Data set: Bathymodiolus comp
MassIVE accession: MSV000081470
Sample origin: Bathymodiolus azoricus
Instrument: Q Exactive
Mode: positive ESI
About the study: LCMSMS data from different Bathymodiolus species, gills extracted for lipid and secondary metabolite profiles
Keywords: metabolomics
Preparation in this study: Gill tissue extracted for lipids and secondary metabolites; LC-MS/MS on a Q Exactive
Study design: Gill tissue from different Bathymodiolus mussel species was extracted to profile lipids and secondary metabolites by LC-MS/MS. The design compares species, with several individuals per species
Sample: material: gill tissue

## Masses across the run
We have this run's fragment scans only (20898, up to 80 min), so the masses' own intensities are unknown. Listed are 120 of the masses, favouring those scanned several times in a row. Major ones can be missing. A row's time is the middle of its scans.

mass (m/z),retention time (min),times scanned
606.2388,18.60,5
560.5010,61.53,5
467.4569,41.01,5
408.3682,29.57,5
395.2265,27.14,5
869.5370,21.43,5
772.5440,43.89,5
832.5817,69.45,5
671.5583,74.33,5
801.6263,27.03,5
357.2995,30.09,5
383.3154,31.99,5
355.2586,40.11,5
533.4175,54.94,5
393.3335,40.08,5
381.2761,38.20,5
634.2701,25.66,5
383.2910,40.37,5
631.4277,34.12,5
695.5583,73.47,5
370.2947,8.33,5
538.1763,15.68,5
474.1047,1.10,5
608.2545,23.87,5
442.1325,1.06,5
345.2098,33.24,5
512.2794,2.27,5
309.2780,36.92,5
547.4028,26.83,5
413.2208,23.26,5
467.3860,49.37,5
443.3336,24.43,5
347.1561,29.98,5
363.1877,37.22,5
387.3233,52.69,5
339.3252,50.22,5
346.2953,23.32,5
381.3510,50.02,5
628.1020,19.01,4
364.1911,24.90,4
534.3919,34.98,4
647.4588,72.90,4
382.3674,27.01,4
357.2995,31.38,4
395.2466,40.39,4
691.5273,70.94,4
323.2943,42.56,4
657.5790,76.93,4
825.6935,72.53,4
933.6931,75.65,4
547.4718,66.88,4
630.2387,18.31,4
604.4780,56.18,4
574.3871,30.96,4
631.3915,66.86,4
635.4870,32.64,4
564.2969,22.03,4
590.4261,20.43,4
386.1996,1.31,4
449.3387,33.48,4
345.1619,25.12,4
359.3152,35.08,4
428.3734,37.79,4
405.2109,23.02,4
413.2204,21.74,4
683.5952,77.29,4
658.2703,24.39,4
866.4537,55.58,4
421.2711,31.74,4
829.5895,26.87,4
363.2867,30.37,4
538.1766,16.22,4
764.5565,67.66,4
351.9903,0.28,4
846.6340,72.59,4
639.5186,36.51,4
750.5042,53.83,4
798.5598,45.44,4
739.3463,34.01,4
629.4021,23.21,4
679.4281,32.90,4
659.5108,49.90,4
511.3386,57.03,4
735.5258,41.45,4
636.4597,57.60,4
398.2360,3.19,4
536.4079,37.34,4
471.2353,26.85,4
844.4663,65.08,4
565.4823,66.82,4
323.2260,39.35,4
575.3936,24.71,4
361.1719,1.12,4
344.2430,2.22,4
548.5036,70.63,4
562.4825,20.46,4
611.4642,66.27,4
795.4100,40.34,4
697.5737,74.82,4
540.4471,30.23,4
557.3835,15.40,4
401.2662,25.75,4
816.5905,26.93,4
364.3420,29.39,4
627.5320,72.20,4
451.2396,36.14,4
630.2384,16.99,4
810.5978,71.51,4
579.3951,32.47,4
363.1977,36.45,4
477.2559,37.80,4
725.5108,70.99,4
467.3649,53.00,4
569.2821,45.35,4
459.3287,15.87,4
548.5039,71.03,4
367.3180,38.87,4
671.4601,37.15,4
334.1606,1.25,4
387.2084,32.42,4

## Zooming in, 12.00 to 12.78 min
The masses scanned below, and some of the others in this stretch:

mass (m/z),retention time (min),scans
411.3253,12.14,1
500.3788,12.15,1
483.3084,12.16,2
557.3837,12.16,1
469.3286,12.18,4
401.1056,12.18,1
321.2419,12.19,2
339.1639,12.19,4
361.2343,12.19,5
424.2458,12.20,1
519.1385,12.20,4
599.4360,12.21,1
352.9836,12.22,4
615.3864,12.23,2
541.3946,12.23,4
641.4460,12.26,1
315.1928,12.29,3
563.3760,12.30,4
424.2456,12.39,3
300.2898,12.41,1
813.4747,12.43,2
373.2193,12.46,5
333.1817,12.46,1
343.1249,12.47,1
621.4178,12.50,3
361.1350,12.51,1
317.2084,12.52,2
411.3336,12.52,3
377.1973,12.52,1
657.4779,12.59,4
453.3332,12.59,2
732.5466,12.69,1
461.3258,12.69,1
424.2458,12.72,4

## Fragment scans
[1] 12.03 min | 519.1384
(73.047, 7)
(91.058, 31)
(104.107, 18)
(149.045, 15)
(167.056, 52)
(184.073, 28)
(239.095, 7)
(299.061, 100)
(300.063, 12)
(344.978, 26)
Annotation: Reads as siloxane background ion. Estimated probability 0.95.

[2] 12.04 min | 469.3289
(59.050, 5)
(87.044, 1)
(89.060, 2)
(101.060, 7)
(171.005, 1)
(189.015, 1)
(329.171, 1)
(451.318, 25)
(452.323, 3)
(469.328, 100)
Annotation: C28H46NaO4+; most likely C28H46O4 as [M+Na]+. No structure assigned. Estimated probability 0.82.
Assigned peaks: 59.050 = C3H7O+; 87.044 = C4H7O2+; 101.060 = C5H9O2+; 189.015 = C8H6NaO4+; 451.318 = C28H44NaO3+ (loss of H2O); 469.328 = C28H46NaO4+ precursor

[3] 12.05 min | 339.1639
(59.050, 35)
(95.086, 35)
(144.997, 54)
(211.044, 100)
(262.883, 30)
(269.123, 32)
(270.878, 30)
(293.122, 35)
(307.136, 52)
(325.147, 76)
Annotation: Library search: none. No confident formula. Precursor loses C2H6O to 293.122. Fragments with one fitting formula: 95.086 C7H11+, 59.050 C3H7O+.

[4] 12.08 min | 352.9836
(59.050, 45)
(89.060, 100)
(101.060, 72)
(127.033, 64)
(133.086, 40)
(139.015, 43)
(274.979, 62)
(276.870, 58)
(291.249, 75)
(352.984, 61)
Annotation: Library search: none. No confident formula. Fragments with one fitting formula: 101.060 C5H9O2+, 89.060 C4H9O2+, 59.050 C3H7O+. Often a marker: 89.060 (polyethylene glycol unit); isomers are possible.

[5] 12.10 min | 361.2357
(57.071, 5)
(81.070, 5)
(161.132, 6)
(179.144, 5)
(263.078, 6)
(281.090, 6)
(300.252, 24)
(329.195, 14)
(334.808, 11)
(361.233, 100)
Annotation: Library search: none. No confident formula. Fragments with one fitting formula: 161.132 C12H17+, 81.070 C6H9+, 57.071 C4H9+.

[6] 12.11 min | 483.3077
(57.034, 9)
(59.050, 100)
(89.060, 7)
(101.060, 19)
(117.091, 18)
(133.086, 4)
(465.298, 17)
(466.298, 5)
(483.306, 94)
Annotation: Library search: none. Ranked ion formulas (unconfirmed): C23H48O8P+ 0.61; C28H44NaO5+ 0.13; C25H43N2O7+ 0.09. Top candidate: [M+H]+ of C23H47O8P. Assuming C23H48O8P+: assigned ions: 465.298 C23H46O7P+, 117.091 C6H13O2+, 101.060 C5H9O2+, 89.060 C4H9O2+, 59.050 C3H7O+, 57.034 C3H5O+. Precursor loses H2O to 465.298.

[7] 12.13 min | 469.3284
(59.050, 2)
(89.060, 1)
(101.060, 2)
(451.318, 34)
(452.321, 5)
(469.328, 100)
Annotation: C28H46NaO4+; most likely C28H46O4 as [M+Na]+. No structure assigned. Estimated probability 0.83.
Assigned peaks: 59.050 = C3H7O+; 101.060 = C5H9O2+; 451.318 = C28H44NaO3+ (loss of H2O); 469.328 = C28H46NaO4+ precursor

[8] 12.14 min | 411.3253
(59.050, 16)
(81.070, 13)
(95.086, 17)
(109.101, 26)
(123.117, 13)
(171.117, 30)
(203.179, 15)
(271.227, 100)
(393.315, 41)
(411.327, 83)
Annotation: Tentative composition C28H43O2+. Estimated probability 0.86.
Assigned peaks: 59.050 = C3H7O+; 81.070 = C6H9+; 95.086 = C7H11+; 109.101 = C8H13+; 123.117 = C9H15+; 171.117 = C13H15+; 203.179 = C15H23+; 393.315 = C28H41O+ (loss of H2O); 411.327 = C28H43O2+ precursor

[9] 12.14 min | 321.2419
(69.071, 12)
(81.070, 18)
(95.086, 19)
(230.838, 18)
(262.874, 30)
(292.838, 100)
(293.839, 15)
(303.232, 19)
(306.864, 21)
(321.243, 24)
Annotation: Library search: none. No confident formula. Precursor loses H2O to 303.232. Fragments with one fitting formula: 95.086 C7H11+, 81.070 C6H9+, 69.071 C5H9+.

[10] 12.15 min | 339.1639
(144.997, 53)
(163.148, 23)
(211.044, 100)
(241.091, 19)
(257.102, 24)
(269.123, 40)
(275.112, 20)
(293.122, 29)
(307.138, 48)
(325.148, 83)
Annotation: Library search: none. No confident formula. Precursor loses CH4O to 307.138, C2H6O to 293.122. Fragments with one fitting formula: 163.148 C12H19+.

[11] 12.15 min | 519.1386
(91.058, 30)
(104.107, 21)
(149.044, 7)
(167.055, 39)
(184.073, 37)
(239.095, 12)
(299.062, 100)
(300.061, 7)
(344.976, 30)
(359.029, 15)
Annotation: Reads as siloxane background ion. Estimated probability 0.95.

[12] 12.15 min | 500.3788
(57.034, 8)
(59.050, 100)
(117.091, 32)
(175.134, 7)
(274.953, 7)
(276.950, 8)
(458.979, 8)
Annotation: [M+NH4]+ of C24H50O9, probably PPG (8), CC(O)COC(C)COC(C)COC(C)COC(C)COC(C)COC(C)COC(C)CO. Estimated probability 0.71. Likely class: Organooxygen compounds.
Assigned peaks: 57.034 = C3H5O+; 59.050 = C3H7O+; 117.091 = C6H13O2+; 175.134 = C9H19O3+
Candidates for C24H50O9 [M+NH4]+, with the chance of each: PPG (8), CC(O)COC(C)COC(C)COC(C)COC(C)COC(C)COC(C)COC(C)CO (0.71); CC(O)COC(C)COC(C)COC(C)COCC(C)OCC(C)OCC(C)OCC(C)O (0.06); something else (0.23)

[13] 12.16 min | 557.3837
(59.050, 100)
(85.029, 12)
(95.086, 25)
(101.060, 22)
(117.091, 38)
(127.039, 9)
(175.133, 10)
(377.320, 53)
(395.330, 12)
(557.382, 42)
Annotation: Tentative composition C34H53O6+. Estimated probability 0.65.
Assigned peaks: 59.050 = C3H7O+; 85.029 = C4H5O2+; 95.086 = C7H11+; 101.060 = C5H9O2+; 117.091 = C6H13O2+; 127.039 = C6H7O3+; 175.133 = C9H19O3+; 377.320 = C28H41+; 557.382 = C34H53O6+ precursor

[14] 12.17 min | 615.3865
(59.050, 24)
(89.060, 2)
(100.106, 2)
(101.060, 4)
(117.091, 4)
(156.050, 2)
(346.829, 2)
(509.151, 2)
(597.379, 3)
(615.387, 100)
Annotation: Tentative composition C34H56NaO8+. Estimated probability 0.66.
Assigned peaks: 59.050 = C3H7O+; 101.060 = C5H9O2+; 117.091 = C6H13O2+; 597.379 = C34H54NaO7+ (loss of H2O); 615.387 = C34H56NaO8+ precursor

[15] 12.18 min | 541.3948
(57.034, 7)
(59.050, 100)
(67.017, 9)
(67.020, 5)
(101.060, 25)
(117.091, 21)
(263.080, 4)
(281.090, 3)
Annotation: [M+H]+ of C27H56O10, probably PPG (9), CC(O)COC(C)COC(C)COC(C)COC(C)COC(C)COC(C)COC(C)COC(C)CO. Estimated probability 0.70. Likely class: Organooxygen compounds.
Assigned peaks: 57.034 = C3H5O+; 59.050 = C3H7O+; 101.060 = C5H9O2+; 117.091 = C6H13O2+
Candidates for C27H56O10 [M+H]+, with the chance of each: PPG (9), CC(O)COC(C)COC(C)COC(C)COC(C)COC(C)COC(C)COC(C)COC(C)CO (0.70); something else (0.30)

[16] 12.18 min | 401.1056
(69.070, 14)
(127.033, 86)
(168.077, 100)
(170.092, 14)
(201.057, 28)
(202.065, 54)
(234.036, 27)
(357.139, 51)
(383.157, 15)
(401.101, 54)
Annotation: Tentative composition C14H21N6O4S2+. Estimated probability 0.54.
Assigned peaks: 69.070 = C5H9+; 127.033 = C5H7N2S+; 168.077 = C7H10N3O2+; 170.092 = C7H12N3O2+; 201.057 = C7H11N3O2S+•; 202.065 = C7H12N3O2S+
Candidates for C14H20N6O4S2 [M+H]+, with the chance of each: ovothiol A disulfide, Cn1cnc(SSc2ncn(C)c2CC(N)C(=O)O)c1CC(N)C(=O)O (0.45); something else (0.55)

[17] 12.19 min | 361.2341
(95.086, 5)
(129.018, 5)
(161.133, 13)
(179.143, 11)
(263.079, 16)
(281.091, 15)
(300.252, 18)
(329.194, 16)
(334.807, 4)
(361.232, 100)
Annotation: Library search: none. No confident formula. Fragments with one fitting formula: 161.133 C12H17+, 95.086 C7H11+.

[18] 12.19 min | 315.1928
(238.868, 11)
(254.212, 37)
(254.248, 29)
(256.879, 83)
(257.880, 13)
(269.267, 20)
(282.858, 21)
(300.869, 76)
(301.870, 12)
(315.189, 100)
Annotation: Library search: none. No confident formula.

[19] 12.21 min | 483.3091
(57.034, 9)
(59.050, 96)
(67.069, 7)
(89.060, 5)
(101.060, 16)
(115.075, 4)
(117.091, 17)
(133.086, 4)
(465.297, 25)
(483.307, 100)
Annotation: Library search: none. Ranked ion formulas (unconfirmed): C23H48O8P+ 0.61. Top candidate: [M+H]+ of C23H47O8P. Assuming C23H48O8P+: assigned ions: 465.297 C23H46O7P+, 133.086 C6H13O3+, 117.091 C6H13O2+, 101.060 C5H9O2+, 89.060 C4H9O2+, 59.050 C3H7O+, 57.034 C3H5O+.

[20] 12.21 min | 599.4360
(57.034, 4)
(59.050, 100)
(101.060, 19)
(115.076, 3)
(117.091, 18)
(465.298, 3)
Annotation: Tentatively CC(O)COC(C)COC(C)COC(C)COC(C)COCC(C)OCC(C)OCC(C)OCC(C)OCC(C)O or a related isomer (C30H62O11, [M+H]+). Estimated probability 0.52.
Assigned peaks: 57.034 = C3H5O+; 59.050 = C3H7O+; 101.060 = C5H9O2+; 117.091 = C6H13O2+

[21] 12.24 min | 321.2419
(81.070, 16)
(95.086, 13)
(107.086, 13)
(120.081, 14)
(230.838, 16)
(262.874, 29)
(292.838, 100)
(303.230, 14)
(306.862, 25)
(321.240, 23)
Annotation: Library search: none. No confident formula. Fragments with one fitting formula: 120.081 C8H10N+, 107.086 C8H11+, 95.086 C7H11+, 81.070 C6H9+.

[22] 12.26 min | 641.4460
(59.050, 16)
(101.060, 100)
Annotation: Tentative composition C32H65O12+. Estimated probability 0.70.
Assigned peaks: 59.050 = C3H7O+; 101.060 = C5H9O2+
Candidates for C32H64O12 [M+H]+, with the chance of each: CCCCCCCCCOCCOCCOCCOCCOCCOCCOCCOCCOCCOCCOCC1CO1 (0.37); something else (0.63)

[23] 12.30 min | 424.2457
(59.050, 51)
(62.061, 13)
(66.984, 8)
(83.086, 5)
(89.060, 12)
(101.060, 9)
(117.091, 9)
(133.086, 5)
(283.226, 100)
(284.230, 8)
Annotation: LPE 14:1, C19H38NO7P, [M+H]+; lysophosphatidylethanolamine by its class-specific fragments. Double-bond position and branching are not determined.
Assigned peaks: 59.050 = C3H7O+; 62.061 = C2H8NO+; 83.086 = C6H11+; 89.060 = C4H9O2+; 101.060 = C5H9O2+; 117.091 = C6H13O2+; 133.086 = C6H13O3+; 283.226 = C17H31O3+

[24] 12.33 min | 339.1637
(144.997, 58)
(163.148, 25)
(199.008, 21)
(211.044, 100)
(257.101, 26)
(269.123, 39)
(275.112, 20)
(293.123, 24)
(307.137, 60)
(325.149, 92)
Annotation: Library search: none. No confident formula. Precursor loses C2H6O to 293.123.

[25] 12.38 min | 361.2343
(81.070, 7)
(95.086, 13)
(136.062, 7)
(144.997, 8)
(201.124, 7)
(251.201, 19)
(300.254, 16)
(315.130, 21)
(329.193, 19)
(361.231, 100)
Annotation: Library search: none. No confident formula. Fragments with one fitting formula: 95.086 C7H11+, 81.070 C6H9+.

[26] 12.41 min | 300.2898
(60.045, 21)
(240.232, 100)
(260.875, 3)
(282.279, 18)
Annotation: C18H38NO2+; most likely C18H37NO2 as [M+H]+. No structure assigned. Estimated probability 0.97.
Assigned peaks: 60.045 = C2H6NO+; 240.232 = C15H30NO+ (loss of C3H8O); 282.279 = C18H36NO+ (loss of H2O)

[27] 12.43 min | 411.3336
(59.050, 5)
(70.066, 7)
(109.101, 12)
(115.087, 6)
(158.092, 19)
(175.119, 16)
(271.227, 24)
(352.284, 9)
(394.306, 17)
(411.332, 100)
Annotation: A weak lead: FA 16:1 amide of arginine, C22H42N4O3, [M+H]+. Estimated probability 0.60.
Assigned peaks: 59.050 = C3H7O+; 70.066 = C4H8N+; 109.101 = C8H13+; 115.087 = C5H11N2O+; 158.092 = C6H12N3O2+; 175.119 = C6H15N4O2+; 271.227 = C16H31O3+; 352.284 = C19H36N4O2+•; 394.306 = C22H40N3O3+ (loss of NH3); 411.332 = C22H43N4O3+ precursor

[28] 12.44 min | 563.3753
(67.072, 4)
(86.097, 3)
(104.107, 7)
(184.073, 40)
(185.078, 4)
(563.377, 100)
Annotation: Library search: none. No confident formula. Fragments with one fitting formula: 104.107 C5H14NO+, 86.097 C5H12N+. Often a marker: 104.107 (choline); isomers are possible.

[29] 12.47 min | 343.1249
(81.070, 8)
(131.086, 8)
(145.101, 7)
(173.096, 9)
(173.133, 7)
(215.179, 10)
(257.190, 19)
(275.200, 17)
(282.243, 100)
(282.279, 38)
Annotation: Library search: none. No confident formula. Fragments with one fitting formula: 145.101 C11H13+, 131.086 C10H11+, 81.070 C6H9+.

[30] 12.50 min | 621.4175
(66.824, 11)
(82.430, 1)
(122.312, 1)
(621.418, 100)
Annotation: The ion is C30H62NaO11+. Another ion of the same compound would help confirm this.

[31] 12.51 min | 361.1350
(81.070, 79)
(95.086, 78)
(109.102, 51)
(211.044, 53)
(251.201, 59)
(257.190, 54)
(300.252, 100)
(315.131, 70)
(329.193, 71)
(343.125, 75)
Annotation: Tentative composition C16H26ClN2O3S+. Estimated probability 0.58.
Assigned peaks: 81.070 = C6H9+; 95.086 = C7H11+; 109.102 = C8H13+; 315.131 = C15H24ClN2OS+ (loss of CH2O2); 343.125 = C16H24ClN2O2S+ (loss of H2O)
Candidates for C16H25ClN2O3S [M+H]+, with the chance of each: CC1(C)CC(O)CC(C)(CNc2ccc(Cl)c(S(N)(=O)=O)c2)C1 (0.19); CC1(C)CC(O)CC(C)(CNc2cc(Cl)cc(S(N)(=O)=O)c2)C1 (0.12); COc1ccc(Cl)cc1S(=O)(=O)NC1CC(C)(C)NC(C)(C)C1 (0.06); something else (0.63)

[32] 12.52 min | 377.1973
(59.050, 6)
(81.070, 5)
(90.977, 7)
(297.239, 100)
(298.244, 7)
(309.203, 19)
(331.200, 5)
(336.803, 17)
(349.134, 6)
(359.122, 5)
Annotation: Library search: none. No confident formula. Fragments with one fitting formula: 81.070 C6H9+, 59.050 C3H7O+.

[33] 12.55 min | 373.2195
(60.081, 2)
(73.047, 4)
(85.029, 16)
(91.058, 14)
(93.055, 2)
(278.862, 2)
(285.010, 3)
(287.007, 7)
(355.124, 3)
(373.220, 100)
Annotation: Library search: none. No confident formula. Fragments with one fitting formula: 93.055 C3H9O3+, 85.029 C4H5O2+, 60.081 C3H10N+. Often a marker: 85.029 (the acylcarnitine marker); isomers are possible.

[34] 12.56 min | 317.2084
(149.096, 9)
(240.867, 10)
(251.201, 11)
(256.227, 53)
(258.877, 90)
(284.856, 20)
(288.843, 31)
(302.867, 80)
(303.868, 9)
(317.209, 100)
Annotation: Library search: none. No confident formula.

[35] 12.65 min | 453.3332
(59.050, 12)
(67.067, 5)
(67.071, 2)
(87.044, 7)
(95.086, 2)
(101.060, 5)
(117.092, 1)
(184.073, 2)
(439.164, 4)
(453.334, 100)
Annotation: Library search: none. Ranked ion formulas (unconfirmed): C25H45N2O5+ 0.76. Top candidate: [M+H]+ of C25H44N2O5. Assuming C25H45N2O5+: peaks explained: 117.092 C6H13O2+, 101.060 C5H9O2+, 95.086 C7H11+, 87.044 C4H7O2+, 59.050 C3H7O+.

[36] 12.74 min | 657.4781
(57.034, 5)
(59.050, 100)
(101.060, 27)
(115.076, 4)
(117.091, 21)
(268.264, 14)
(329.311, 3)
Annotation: C33H68O12, seen as [M+H]+; assigned to PPG (11), CC(O)COC(C)COC(C)COC(C)COC(C)COC(C)COC(C)COC(C)COC(C)COC(C)COC(C)CO. Estimated probability 0.92. Likely class: Organooxygen compounds.
Assigned peaks: 57.034 = C3H5O+; 59.050 = C3H7O+; 101.060 = C5H9O2+; 117.091 = C6H13O2+
Candidates for C33H68O12 [M+H]+, with the chance of each: PPG (11), CC(O)COC(C)COC(C)COC(C)COC(C)COC(C)COC(C)COC(C)COC(C)COC(C)COC(C)CO (0.92); something else (0.08)

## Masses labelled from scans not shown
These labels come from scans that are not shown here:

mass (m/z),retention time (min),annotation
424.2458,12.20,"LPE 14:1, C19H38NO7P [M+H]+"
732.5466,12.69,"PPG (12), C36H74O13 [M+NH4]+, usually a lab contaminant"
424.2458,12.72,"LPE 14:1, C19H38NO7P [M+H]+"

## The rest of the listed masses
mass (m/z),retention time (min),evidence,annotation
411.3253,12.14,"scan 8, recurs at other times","tentatively C28H43O2+ (perhaps background, or a peak's tail)"
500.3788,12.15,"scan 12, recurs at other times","likely PPG (8), C24H50O9 [M+NH4]+, usually a lab contaminant (perhaps background, or a peak's tail)"
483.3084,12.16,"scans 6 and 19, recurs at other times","unknown (perhaps background, or a peak's tail)"
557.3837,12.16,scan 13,tentatively C34H53O6+
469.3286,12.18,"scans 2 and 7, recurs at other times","probably C28H46O4 [M+Na]+ (perhaps background, or a peak's tail)"
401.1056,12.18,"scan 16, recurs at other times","tentatively C14H21N6O4S2+ (perhaps background, or a peak's tail)"
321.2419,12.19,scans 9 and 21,unknown
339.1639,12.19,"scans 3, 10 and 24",unknown
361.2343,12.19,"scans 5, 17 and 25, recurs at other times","unknown (perhaps background, or a peak's tail)"
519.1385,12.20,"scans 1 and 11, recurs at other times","probably a siloxane background ion (perhaps background, or a peak's tail)"
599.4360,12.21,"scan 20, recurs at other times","tentatively CC(O)COC(C)COC(C)COC(C)COC(C)COCC(C)OCC(C)OCC(C)OCC(C)OCC(C)O or an isomer, C30H62O11 [M+H]+, usually a lab contaminant (perhaps background, or a peak's tail)"
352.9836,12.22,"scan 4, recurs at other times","unknown (perhaps background, or a peak's tail)"
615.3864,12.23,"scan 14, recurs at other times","tentatively C34H56NaO8+ (perhaps background, or a peak's tail)"
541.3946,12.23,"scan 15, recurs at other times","likely PPG (9), C27H56O10 [M+H]+, usually a lab contaminant (perhaps background, or a peak's tail)"
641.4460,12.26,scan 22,tentatively C32H65O12+
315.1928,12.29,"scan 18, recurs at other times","unknown (perhaps background, or a peak's tail)"
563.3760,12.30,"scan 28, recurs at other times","unknown (perhaps background, or a peak's tail)"
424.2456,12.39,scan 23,"LPE 14:1, C19H38NO7P [M+H]+"
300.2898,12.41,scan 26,probably C18H37NO2 [M+H]+
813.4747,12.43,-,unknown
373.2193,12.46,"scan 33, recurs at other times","unknown (perhaps background, or a peak's tail)"
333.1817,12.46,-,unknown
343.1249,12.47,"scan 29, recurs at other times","unknown (perhaps background, or a peak's tail)"
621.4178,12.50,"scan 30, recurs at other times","probably C30H62NaO11+ (perhaps background, or a peak's tail)"
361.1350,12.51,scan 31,tentatively C16H26ClN2O3S+
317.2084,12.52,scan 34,unknown
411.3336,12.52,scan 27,"tentatively FA 16:1 amide of arginine, C22H42N4O3 [M+H]+"
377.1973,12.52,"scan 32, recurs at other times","unknown (perhaps background, or a peak's tail)"
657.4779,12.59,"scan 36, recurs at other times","PPG (11), C33H68O12 [M+H]+, usually a lab contaminant (perhaps background, or a peak's tail)"
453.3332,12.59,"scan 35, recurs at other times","unknown (perhaps background, or a peak's tail)"
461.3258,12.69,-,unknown